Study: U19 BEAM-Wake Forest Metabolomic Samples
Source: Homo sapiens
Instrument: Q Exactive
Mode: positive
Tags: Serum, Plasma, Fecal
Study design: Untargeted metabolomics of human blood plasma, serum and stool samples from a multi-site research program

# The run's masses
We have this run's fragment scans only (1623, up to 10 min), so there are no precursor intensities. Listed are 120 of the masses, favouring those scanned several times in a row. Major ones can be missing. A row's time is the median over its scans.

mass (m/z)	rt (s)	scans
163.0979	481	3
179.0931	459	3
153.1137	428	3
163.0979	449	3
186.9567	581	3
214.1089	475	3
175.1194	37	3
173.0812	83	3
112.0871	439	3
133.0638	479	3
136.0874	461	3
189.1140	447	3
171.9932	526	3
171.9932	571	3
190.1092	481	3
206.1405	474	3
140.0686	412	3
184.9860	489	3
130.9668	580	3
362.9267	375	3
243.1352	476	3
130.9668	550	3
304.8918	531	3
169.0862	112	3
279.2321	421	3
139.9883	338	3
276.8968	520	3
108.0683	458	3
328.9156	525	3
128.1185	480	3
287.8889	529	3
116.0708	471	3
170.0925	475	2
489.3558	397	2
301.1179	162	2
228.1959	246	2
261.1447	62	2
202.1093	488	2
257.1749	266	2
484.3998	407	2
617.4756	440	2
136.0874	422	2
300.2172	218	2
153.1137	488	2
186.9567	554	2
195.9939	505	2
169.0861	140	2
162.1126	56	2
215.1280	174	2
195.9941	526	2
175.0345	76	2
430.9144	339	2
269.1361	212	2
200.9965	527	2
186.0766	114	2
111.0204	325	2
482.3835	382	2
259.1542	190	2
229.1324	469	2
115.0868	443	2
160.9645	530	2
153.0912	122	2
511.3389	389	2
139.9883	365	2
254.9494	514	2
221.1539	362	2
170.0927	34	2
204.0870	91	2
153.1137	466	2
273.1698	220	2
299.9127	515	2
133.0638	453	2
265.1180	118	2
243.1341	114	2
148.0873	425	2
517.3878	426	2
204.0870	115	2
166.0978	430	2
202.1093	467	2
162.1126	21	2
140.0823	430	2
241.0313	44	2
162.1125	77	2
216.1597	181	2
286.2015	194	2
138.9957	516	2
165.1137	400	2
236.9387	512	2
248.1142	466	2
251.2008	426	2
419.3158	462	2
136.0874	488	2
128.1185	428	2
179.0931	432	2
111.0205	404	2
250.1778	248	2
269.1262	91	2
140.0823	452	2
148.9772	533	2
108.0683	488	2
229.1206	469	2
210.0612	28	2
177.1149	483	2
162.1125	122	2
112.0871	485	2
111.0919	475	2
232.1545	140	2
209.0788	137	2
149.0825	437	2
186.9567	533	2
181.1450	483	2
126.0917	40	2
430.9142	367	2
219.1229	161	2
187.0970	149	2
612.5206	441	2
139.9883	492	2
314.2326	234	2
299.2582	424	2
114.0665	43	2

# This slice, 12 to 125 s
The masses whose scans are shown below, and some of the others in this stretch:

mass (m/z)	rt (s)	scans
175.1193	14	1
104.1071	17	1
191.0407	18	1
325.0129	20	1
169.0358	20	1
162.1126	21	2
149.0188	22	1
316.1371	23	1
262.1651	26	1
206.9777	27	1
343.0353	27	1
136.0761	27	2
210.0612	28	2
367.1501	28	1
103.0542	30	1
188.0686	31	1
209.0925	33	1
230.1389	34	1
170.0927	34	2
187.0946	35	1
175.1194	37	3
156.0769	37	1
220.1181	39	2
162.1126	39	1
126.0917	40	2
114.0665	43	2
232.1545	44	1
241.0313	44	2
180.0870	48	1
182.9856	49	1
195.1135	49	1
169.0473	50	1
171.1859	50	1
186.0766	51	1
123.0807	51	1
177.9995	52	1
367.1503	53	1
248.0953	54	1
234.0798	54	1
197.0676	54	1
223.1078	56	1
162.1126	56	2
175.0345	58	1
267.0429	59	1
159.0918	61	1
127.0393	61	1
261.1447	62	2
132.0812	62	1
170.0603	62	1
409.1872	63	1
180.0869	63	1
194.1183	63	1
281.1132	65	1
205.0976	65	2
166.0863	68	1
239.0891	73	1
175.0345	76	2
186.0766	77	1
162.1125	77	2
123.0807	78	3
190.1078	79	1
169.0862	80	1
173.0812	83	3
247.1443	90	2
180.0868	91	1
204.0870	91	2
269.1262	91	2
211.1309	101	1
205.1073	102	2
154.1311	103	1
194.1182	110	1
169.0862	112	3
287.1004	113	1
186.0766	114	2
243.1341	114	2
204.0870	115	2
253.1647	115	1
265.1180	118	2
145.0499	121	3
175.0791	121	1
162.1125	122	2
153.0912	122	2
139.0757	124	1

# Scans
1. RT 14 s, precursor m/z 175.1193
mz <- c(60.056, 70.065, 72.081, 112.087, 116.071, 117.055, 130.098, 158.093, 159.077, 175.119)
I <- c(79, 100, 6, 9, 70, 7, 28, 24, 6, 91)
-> Arginine, C6H14N4O2, [M+H]+, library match (level 2). SMILES NC(CCCNC(=N)N)C(=O)O.
Peak formulas, by exact mass: 70.065: C4H8N+; 72.081: C4H10N+; 112.087: C5H10N3+ loss of CH5NO2; 116.071: C5H10NO2+ loss of CH5N3; 130.098: C5H12N3O+ loss of CH3NO; 158.093: C6H12N3O2+ loss of NH3; 175.119: C6H15N4O2+ precursor

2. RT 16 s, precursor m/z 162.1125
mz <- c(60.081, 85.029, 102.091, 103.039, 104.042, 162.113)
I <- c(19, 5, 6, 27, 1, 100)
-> The ion is C7H16NO3+. Estimated probability 1.00.
Peak formulas, by exact mass: 60.081: C3H10N+; 85.029: C4H5O2+; 102.091: C5H12NO+ loss of C2H4O2; 103.039: C4H7O3+ loss of C3H9N; 162.113: C7H16NO3+ precursor

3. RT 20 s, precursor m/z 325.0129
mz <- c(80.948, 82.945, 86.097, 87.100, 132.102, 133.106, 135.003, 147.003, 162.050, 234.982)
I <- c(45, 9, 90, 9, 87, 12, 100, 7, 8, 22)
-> By mass alone: 86.097 C5H12N+. Often a marker: 86.097 (leucine or isoleucine immonium); isomers are possible. No formula scored well. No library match.

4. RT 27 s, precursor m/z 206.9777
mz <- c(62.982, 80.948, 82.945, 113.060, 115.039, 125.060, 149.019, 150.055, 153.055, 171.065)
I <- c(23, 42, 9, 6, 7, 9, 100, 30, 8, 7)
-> No formula scored well. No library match.

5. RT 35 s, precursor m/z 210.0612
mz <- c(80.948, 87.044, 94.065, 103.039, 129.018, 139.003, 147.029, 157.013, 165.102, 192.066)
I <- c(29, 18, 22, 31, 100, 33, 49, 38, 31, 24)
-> The ion is C6H12NO7+. Estimated probability 0.95.
Ranked candidates for C6H8O7 [M+NH4]+: 0.36 Citric acid, O=C(O)CC(O)(CC(=O)O)C(=O)O; 0.64 not listed
Peak formulas, by exact mass: 87.044: C4H7O2+; 103.039: C4H7O3+; 129.018: C5H5O4+; 147.029: C5H7O5+ loss of CH5NO2; 157.013: C6H5O5+ loss of 2 H2O + NH3

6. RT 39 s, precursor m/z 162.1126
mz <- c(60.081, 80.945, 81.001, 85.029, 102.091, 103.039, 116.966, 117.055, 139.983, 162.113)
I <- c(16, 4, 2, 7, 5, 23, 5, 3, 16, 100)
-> The ion is C7H16NO3+. Estimated probability 1.00.
Peak formulas, by exact mass: 60.081: C3H10N+; 85.029: C4H5O2+; 102.091: C5H12NO+ loss of C2H4O2; 103.039: C4H7O3+ loss of C3H9N; 117.055: C5H9O3+ loss of C2H7N; 162.113: C7H16NO3+ precursor

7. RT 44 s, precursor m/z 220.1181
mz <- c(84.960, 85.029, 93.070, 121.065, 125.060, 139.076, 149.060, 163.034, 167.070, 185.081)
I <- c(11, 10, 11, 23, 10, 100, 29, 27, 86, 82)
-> C9H18NO5+; most likely C9H14O5 as [M+NH4]+. No structure assigned. Estimated probability 0.94.
Ranked candidates for C9H14O5 [M+NH4]+: 0.08 4-oxononanedioic acid, O=C(O)CCCCC(=O)CCC(=O)O; 0.05 5-oxononanedioic acid, O=C(O)CCCC(=O)CCCC(=O)O; 0.87 not listed
Peak formulas, by exact mass: 85.029: C4H5O2+; 93.070: C7H9+; 121.065: C8H9O+; 125.060: C7H9O2+; 139.076: C8H11O2+; 149.060: C9H9O2+; 167.070: C9H11O3+ loss of 2 H2O + NH3; 185.081: C9H13O4+ loss of H2O + NH3

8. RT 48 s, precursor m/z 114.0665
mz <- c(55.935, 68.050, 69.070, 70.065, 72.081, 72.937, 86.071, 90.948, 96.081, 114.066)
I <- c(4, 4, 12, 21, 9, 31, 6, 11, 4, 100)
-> C4H8N3O+; most likely C4H7N3O as [M+H]+. No structure assigned.

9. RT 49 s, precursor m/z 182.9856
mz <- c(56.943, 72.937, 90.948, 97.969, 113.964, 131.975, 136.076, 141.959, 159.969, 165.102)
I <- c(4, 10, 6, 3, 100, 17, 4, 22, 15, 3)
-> Reads as inorganic or metal-containing ion. Estimated probability 0.80.

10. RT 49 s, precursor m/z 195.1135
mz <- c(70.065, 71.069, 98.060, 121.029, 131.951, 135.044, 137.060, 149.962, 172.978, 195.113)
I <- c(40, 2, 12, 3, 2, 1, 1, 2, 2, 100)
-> Tentatively O=C1C2CCCN2C(=O)C2CCCN12 or a related isomer (C10H14N2O2, [M+H]+). Estimated probability 0.64.
Peak formulas, by exact mass: 70.065: C4H8N+; 98.060: C5H8NO+ loss of C5H7NO; 121.029: C7H5O2+ loss of C3H10N2; 195.113: C10H15N2O2+ precursor

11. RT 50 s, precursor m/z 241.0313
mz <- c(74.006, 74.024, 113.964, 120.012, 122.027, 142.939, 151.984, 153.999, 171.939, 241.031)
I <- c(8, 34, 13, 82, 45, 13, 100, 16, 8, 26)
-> Level 2: Cystine | C6H12N2O4S2 | [M+H]+ | NC(CSSCC(N)C(=O)O)C(=O)O.
Peak formulas, by exact mass: 74.006: C2H4NS+; 74.024: C2H4NO2+; 120.012: C3H6NO2S+; 122.027: C3H8NO2S+; 151.984: C3H6NO2S2+ loss of C3H7NO2; 153.999: C3H8NO2S2+ loss of C3H5NO2; 241.031: C6H13N2O4S2+ precursor

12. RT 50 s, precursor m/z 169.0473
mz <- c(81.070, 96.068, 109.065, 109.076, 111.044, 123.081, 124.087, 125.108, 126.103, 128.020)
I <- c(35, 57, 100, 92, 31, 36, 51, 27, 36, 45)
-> Ion formula probably C6H10NaO4+. This scan alone may not settle the call. Some main peaks are unassigned, so the spectrum may be mixed.

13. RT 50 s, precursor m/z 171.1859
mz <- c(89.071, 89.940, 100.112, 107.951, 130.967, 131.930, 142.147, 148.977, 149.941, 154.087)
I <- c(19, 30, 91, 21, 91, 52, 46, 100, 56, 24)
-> Ion formula probably C10H23N2+. This scan alone may not settle the call. Some main peaks are unassigned, so the spectrum may be mixed.

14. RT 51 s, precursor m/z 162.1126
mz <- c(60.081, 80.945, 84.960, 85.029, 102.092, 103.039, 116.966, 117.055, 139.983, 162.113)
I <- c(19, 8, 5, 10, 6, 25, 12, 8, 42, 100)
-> The ion is C7H16NO3+. Estimated probability 0.92.
Peak formulas, by exact mass: 60.081: C3H10N+; 85.029: C4H5O2+; 102.092: C5H12NO+ loss of C2H4O2; 103.039: C4H7O3+ loss of C3H9N; 117.055: C5H9O3+ loss of C2H7N; 162.113: C7H16NO3+ precursor

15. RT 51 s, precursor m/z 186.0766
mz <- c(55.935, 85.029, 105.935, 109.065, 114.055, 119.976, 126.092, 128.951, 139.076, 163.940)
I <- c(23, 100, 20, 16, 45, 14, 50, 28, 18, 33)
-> Reads as inorganic or metal-containing ion. This scan alone may not settle the call. Estimated probability 0.78.

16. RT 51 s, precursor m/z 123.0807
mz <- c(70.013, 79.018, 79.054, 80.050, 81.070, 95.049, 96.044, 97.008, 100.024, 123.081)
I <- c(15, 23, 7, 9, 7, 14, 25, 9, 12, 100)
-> C8H11O+; most likely C8H10O as [M+H]+. No structure assigned.

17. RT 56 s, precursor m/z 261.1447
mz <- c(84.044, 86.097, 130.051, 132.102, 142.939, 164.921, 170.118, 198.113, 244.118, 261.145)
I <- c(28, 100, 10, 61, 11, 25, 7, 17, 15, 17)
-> [M+H]+, C11H20N2O5, CC(C)CC(NC(=O)CCC(N)C(=O)O)C(=O)O, gamma-Glutamylleucine [level 2] A positional isomer or stereoisomer could give the same spectrum.
Peak formulas, by exact mass: 84.044: C4H6NO+; 86.097: C5H12N+; 130.051: C5H8NO3+; 132.102: C6H14NO2+; 170.118: C9H16NO2+ loss of C2H5NO3; 198.113: C10H16NO3+ loss of CH5NO2; 244.118: C11H18NO5+ loss of NH3; 261.145: C11H21N2O5+ precursor

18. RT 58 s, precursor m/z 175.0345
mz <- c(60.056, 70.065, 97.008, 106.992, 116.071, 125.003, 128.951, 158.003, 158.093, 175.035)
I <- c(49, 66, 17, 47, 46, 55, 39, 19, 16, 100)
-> No formula scored well. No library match.

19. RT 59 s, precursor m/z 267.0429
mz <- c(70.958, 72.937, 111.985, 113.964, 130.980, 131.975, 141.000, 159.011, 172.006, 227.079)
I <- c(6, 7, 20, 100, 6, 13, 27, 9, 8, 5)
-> Likely iron adduct ion: FeC10H15N2O3+. Estimated probability 0.91.

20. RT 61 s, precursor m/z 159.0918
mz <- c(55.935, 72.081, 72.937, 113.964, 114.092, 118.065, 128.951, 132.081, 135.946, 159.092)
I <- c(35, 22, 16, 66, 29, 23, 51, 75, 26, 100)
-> Ion formula probably C10H11N2+. Some main peaks are unassigned, so the spectrum may be mixed.

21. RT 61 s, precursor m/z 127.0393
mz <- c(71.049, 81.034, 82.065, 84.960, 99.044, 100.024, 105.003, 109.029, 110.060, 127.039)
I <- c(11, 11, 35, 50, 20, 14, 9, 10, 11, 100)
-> Ion formula probably C6H7O3+. This scan alone may not settle the call.

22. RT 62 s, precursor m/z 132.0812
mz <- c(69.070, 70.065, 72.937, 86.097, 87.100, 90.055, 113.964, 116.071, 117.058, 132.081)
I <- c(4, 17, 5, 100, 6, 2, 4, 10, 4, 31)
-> Ion formula probably C9H10N+. Some main peaks are unassigned, so the spectrum may be mixed.

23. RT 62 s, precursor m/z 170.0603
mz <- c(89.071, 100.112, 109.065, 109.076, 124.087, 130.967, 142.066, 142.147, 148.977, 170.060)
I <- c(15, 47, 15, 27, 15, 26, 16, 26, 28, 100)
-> The ion is C11H8NO+. This scan alone may not settle the call. Some main peaks are unassigned, so the spectrum may be mixed.

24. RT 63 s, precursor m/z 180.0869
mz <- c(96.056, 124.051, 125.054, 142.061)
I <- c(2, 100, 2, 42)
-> The ion is C6H14NO5+. This scan alone may not settle the call. Some main peaks are unassigned, so the spectrum may be mixed.

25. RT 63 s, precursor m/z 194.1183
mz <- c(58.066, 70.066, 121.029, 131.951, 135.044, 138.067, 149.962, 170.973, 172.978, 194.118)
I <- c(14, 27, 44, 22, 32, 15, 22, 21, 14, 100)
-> Ion formula probably C11H16NO2+. Possibly formed in the source.

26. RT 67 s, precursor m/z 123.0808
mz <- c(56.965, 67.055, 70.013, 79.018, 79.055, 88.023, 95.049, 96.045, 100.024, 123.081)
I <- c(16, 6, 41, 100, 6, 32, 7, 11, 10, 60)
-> C8H11O+; most likely C8H10O as [M+H]+. No structure assigned. Estimated probability 0.98.
Peak formulas, by exact mass: 67.055: C5H7+ loss of C3H4O; 79.018: C5H3O+ loss of C3H8; 79.055: C6H7+ loss of C2H4O; 95.049: C6H7O+ loss of C2H4; 123.081: C8H11O+ precursor

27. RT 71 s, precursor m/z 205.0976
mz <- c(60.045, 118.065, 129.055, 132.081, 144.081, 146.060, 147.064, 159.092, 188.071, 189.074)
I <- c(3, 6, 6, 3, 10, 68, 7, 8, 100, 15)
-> Tryptophan, C11H12N2O2, [M+H]+, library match (level 2). SMILES NC(Cc1c[nH]c2ccccc12)C(=O)O Alternative with the same formula: O=C(O)CNCc1c[nH]c2ccccc12.
Peak formulas, by exact mass: 118.065: C8H8N+ loss of C3H5NO2; 132.081: C9H10N+ loss of C2H3NO2; 144.081: C10H10N+ loss of CH3NO2; 146.060: C9H8NO+ loss of C2H5NO; 159.092: C10H11N2+ loss of CH2O2; 188.071: C11H10NO2+ loss of NH3

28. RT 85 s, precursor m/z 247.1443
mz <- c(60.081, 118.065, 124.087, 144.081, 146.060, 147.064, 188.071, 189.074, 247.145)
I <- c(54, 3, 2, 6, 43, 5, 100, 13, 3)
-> C14H18N2O2, seen as [M+H]+. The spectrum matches Hypaphorine, C[N+](C)(C)C(Cc1c[nH]c2ccccc12)C(=O)[O-] (MSI level 2).
Peak formulas, by exact mass: 60.081: C3H10N+ protonated trimethylamine; 118.065: C8H8N+; 144.081: C10H10N+; 146.060: C9H8NO+; 188.071: C11H10NO2+ loss of C3H9N; 247.145: C14H19N2O2+ precursor

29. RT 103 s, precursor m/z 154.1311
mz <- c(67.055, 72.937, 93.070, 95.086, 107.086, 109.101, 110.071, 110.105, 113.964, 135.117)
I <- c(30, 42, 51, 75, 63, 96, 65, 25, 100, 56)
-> No formula scored well. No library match.

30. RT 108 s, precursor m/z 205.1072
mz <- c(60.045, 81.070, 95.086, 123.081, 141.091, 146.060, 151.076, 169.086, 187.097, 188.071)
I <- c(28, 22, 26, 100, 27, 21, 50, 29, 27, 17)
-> C9H17O5+; most likely C9H16O5 as [M+H]+. No structure assigned. Estimated probability 0.96.
Ranked candidates for C9H16O5 [M+H]+: 0.15 4-hydroxynonanedioic acid, O=C(O)CCCCC(O)CCC(=O)O; 0.08 3-hydroxynonanedioic acid, O=C(O)CCCCCC(O)CC(=O)O (in silico); 0.07 2-hydroxynonanedioic acid, O=C(O)CCCCCCC(O)C(=O)O; 0.70 not listed
Peak formulas, by exact mass: 81.070: C6H9+; 95.086: C7H11+; 123.081: C8H11O+; 141.091: C8H13O2+ loss of CH2O2 + H2O; 151.076: C9H11O2+ loss of 3 H2O; 169.086: C9H13O3+ loss of 2 H2O; 187.097: C9H15O4+ loss of H2O

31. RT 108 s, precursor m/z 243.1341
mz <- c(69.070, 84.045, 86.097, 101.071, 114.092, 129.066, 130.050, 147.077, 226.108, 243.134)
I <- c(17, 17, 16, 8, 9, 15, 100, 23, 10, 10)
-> C11H19N2O4+; most likely C11H18N2O4 as [M+H]+. No structure assigned. Estimated probability 0.74.
Peak formulas, by exact mass: 69.070: C5H9+; 84.045: C4H6NO+; 86.097: C5H12N+; 101.071: C4H9N2O+; 114.092: C6H12NO+; 129.066: C5H9N2O2+; 130.050: C5H8NO3+; 147.077: C5H11N2O3+ loss of C6H8O; 226.108: C11H16NO4+ loss of NH3; 243.134: C11H19N2O4+ precursor

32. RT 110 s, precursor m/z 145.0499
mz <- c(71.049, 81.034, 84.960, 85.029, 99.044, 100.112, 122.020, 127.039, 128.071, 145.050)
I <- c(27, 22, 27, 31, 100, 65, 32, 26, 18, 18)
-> The ion is C6H9O4+. Estimated probability 1.00.
Peak formulas, by exact mass: 71.049: C4H7O+ loss of C2H2O3; 81.034: C5H5O+ loss of CH2O2 + H2O; 85.029: C4H5O2+ loss of C2H4O2; 99.044: C5H7O2+ loss of CH2O2; 127.039: C6H7O3+ loss of H2O; 145.050: C6H9O4+ precursor

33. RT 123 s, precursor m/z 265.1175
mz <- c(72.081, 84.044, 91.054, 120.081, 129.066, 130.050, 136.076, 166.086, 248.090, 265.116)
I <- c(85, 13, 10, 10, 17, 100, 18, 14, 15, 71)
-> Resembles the [M+H]+ spectrum of FA 9:4 amide of glutamine (m/z 279.1339); the precursor differs by -CH2. That gives C13H16N2O4 ([M+H]+). The scaffold is a hypothesis.
Peak formulas, by exact mass: 72.081: C4H10N+; 84.044: C4H6NO+; 91.054: C7H7+; 120.081: C8H10N+; 129.066: C5H9N2O2+; 130.050: C5H8NO3+; 136.076: C8H10NO+; 265.116: C13H17N2O4+ precursor

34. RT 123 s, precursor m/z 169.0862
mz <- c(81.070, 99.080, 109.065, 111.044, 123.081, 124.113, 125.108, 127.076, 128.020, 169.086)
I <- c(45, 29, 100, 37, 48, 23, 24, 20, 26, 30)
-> C9H13O3+; most likely C9H12O3 as [M+H]+. No structure assigned. Estimated probability 0.92.
Ranked candidates for C9H12O3 [M+H]+: 0.10 3,5-dimethyl-5-(2-oxopropyl)furan-2-one, CC(=O)CC1(C)C=C(C)C(=O)O1; 0.09 3-methyl-2-(3-oxobutyl)-2H-furan-5-one, CC(=O)CCC1OC(=O)C=C1C; 0.06 CC(=O)CCC1=C(C)COC1=O (in silico); 0.75 not listed
Peak formulas, by exact mass: 81.070: C6H9+ loss of C3H4O3; 99.080: C6H11O+ loss of C3H2O2; 109.065: C7H9O+ loss of C2H4O2; 111.044: C6H7O2+ loss of C3H6O; 123.081: C8H11O+ loss of CH2O2; 127.076: C7H11O2+ loss of C2H2O; 169.086: C9H13O3+ precursor

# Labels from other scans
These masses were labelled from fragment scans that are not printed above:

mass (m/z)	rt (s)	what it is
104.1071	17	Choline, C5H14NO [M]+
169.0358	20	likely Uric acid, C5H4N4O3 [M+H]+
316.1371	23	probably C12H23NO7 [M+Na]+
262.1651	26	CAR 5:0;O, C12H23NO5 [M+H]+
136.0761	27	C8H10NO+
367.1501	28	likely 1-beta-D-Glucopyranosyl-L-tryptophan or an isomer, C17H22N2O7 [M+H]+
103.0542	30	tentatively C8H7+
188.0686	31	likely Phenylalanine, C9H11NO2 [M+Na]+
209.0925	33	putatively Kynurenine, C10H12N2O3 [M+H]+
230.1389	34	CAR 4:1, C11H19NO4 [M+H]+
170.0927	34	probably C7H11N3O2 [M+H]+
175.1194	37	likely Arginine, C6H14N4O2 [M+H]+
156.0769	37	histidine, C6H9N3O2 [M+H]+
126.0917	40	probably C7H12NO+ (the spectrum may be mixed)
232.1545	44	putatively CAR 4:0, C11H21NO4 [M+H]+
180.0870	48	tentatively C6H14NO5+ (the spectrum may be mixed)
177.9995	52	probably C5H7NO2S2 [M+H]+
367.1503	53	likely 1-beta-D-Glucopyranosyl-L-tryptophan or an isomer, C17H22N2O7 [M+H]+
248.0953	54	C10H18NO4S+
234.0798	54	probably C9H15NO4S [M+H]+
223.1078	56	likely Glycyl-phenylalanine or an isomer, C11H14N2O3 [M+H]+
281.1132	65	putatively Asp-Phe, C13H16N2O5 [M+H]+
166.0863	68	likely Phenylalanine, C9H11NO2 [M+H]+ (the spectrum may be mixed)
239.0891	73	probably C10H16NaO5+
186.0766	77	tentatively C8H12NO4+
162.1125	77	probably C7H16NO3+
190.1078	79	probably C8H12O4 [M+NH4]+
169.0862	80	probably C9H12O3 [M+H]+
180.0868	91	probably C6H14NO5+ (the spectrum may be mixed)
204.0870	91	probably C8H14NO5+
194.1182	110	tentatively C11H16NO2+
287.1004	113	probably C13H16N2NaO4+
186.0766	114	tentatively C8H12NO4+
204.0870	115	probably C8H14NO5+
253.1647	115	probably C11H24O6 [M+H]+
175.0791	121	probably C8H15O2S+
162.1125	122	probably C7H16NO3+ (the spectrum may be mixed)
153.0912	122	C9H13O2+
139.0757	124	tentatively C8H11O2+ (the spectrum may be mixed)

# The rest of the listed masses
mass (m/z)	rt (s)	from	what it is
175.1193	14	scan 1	putatively Arginine, C6H14N4O2 [M+H]+
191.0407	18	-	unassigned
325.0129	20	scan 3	unassigned
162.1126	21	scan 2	C7H16NO3+
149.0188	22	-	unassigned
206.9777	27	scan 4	unassigned
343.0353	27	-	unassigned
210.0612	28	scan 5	C6H12NO7+
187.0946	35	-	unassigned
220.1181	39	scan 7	probably C9H14O5 [M+NH4]+
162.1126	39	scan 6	C7H16NO3+
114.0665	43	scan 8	probably C4H7N3O [M+H]+
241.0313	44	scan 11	putatively Cystine, C6H12N2O4S2 [M+H]+
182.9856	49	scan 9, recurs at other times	probably an inorganic or metal-containing ion (perhaps background, or a peak's tail)
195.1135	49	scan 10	tentatively O=C1C2CCCN2C(=O)C2CCCN12 or an isomer, C10H14N2O2 [M+H]+
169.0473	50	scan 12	tentatively C6H10NaO4+ (the spectrum may be mixed)
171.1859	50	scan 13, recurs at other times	tentatively C10H23N2+ (the spectrum may be mixed) (perhaps background, or a peak's tail)
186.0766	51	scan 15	probably an inorganic or metal-containing ion
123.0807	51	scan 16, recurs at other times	probably C8H10O [M+H]+ (perhaps background, or a peak's tail)
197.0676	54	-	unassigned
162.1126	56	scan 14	C7H16NO3+
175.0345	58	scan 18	unassigned
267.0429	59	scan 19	probably an iron adduct ion
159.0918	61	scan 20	tentatively C10H11N2+ (the spectrum may be mixed)
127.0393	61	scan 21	tentatively C6H7O3+
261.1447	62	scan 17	putatively gamma-Glutamylleucine or an isomer, C11H20N2O5 [M+H]+
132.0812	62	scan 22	tentatively C9H10N+ (the spectrum may be mixed)
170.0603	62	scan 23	probably C11H8NO+ (the spectrum may be mixed)
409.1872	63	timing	probably [2M+H]+ of the molecule that gives 205.0976 (putatively Tryptophan or an isomer)
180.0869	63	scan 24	probably C6H14NO5+ (the spectrum may be mixed)
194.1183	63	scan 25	tentatively C11H16NO2+
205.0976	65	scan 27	putatively Tryptophan or an isomer, C11H12N2O2 [M+H]+
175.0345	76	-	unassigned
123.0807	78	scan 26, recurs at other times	probably C8H10O [M+H]+ (perhaps background, or a peak's tail)
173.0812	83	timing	probably [M+H]+ of the molecule that gives 190.1078 (C8H12O4)
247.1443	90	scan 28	putatively Hypaphorine, C14H18N2O2 [M+H]+
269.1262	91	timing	probably [M+Na]+ of the molecule that gives 247.1443 (putatively Hypaphorine)
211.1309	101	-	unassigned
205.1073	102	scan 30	probably C9H16O5 [M+H]+
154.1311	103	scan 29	unassigned
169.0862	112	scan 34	probably C9H12O3 [M+H]+
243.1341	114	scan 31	probably C11H18N2O4 [M+H]+
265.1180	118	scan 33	probably C13H16N2O4 [M+H]+
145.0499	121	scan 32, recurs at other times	C6H9O4+ (perhaps background, or a peak's tail)

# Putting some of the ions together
- At 65 s, 2 masses probably come from one molecule, putatively Tryptophan or an isomer (C11H12N2O2): 205.0976 [M+H]+ and 409.1872 [2M+H]+.
- At 79 s, 2 masses probably come from one molecule, C8H12O4: 190.1078 [M+NH4]+ and 173.0812 [M+H]+.
- At 90 s, 2 masses probably come from one molecule, putatively Hypaphorine (C14H18N2O2): 247.1443 [M+H]+ and 269.1262 [M+Na]+.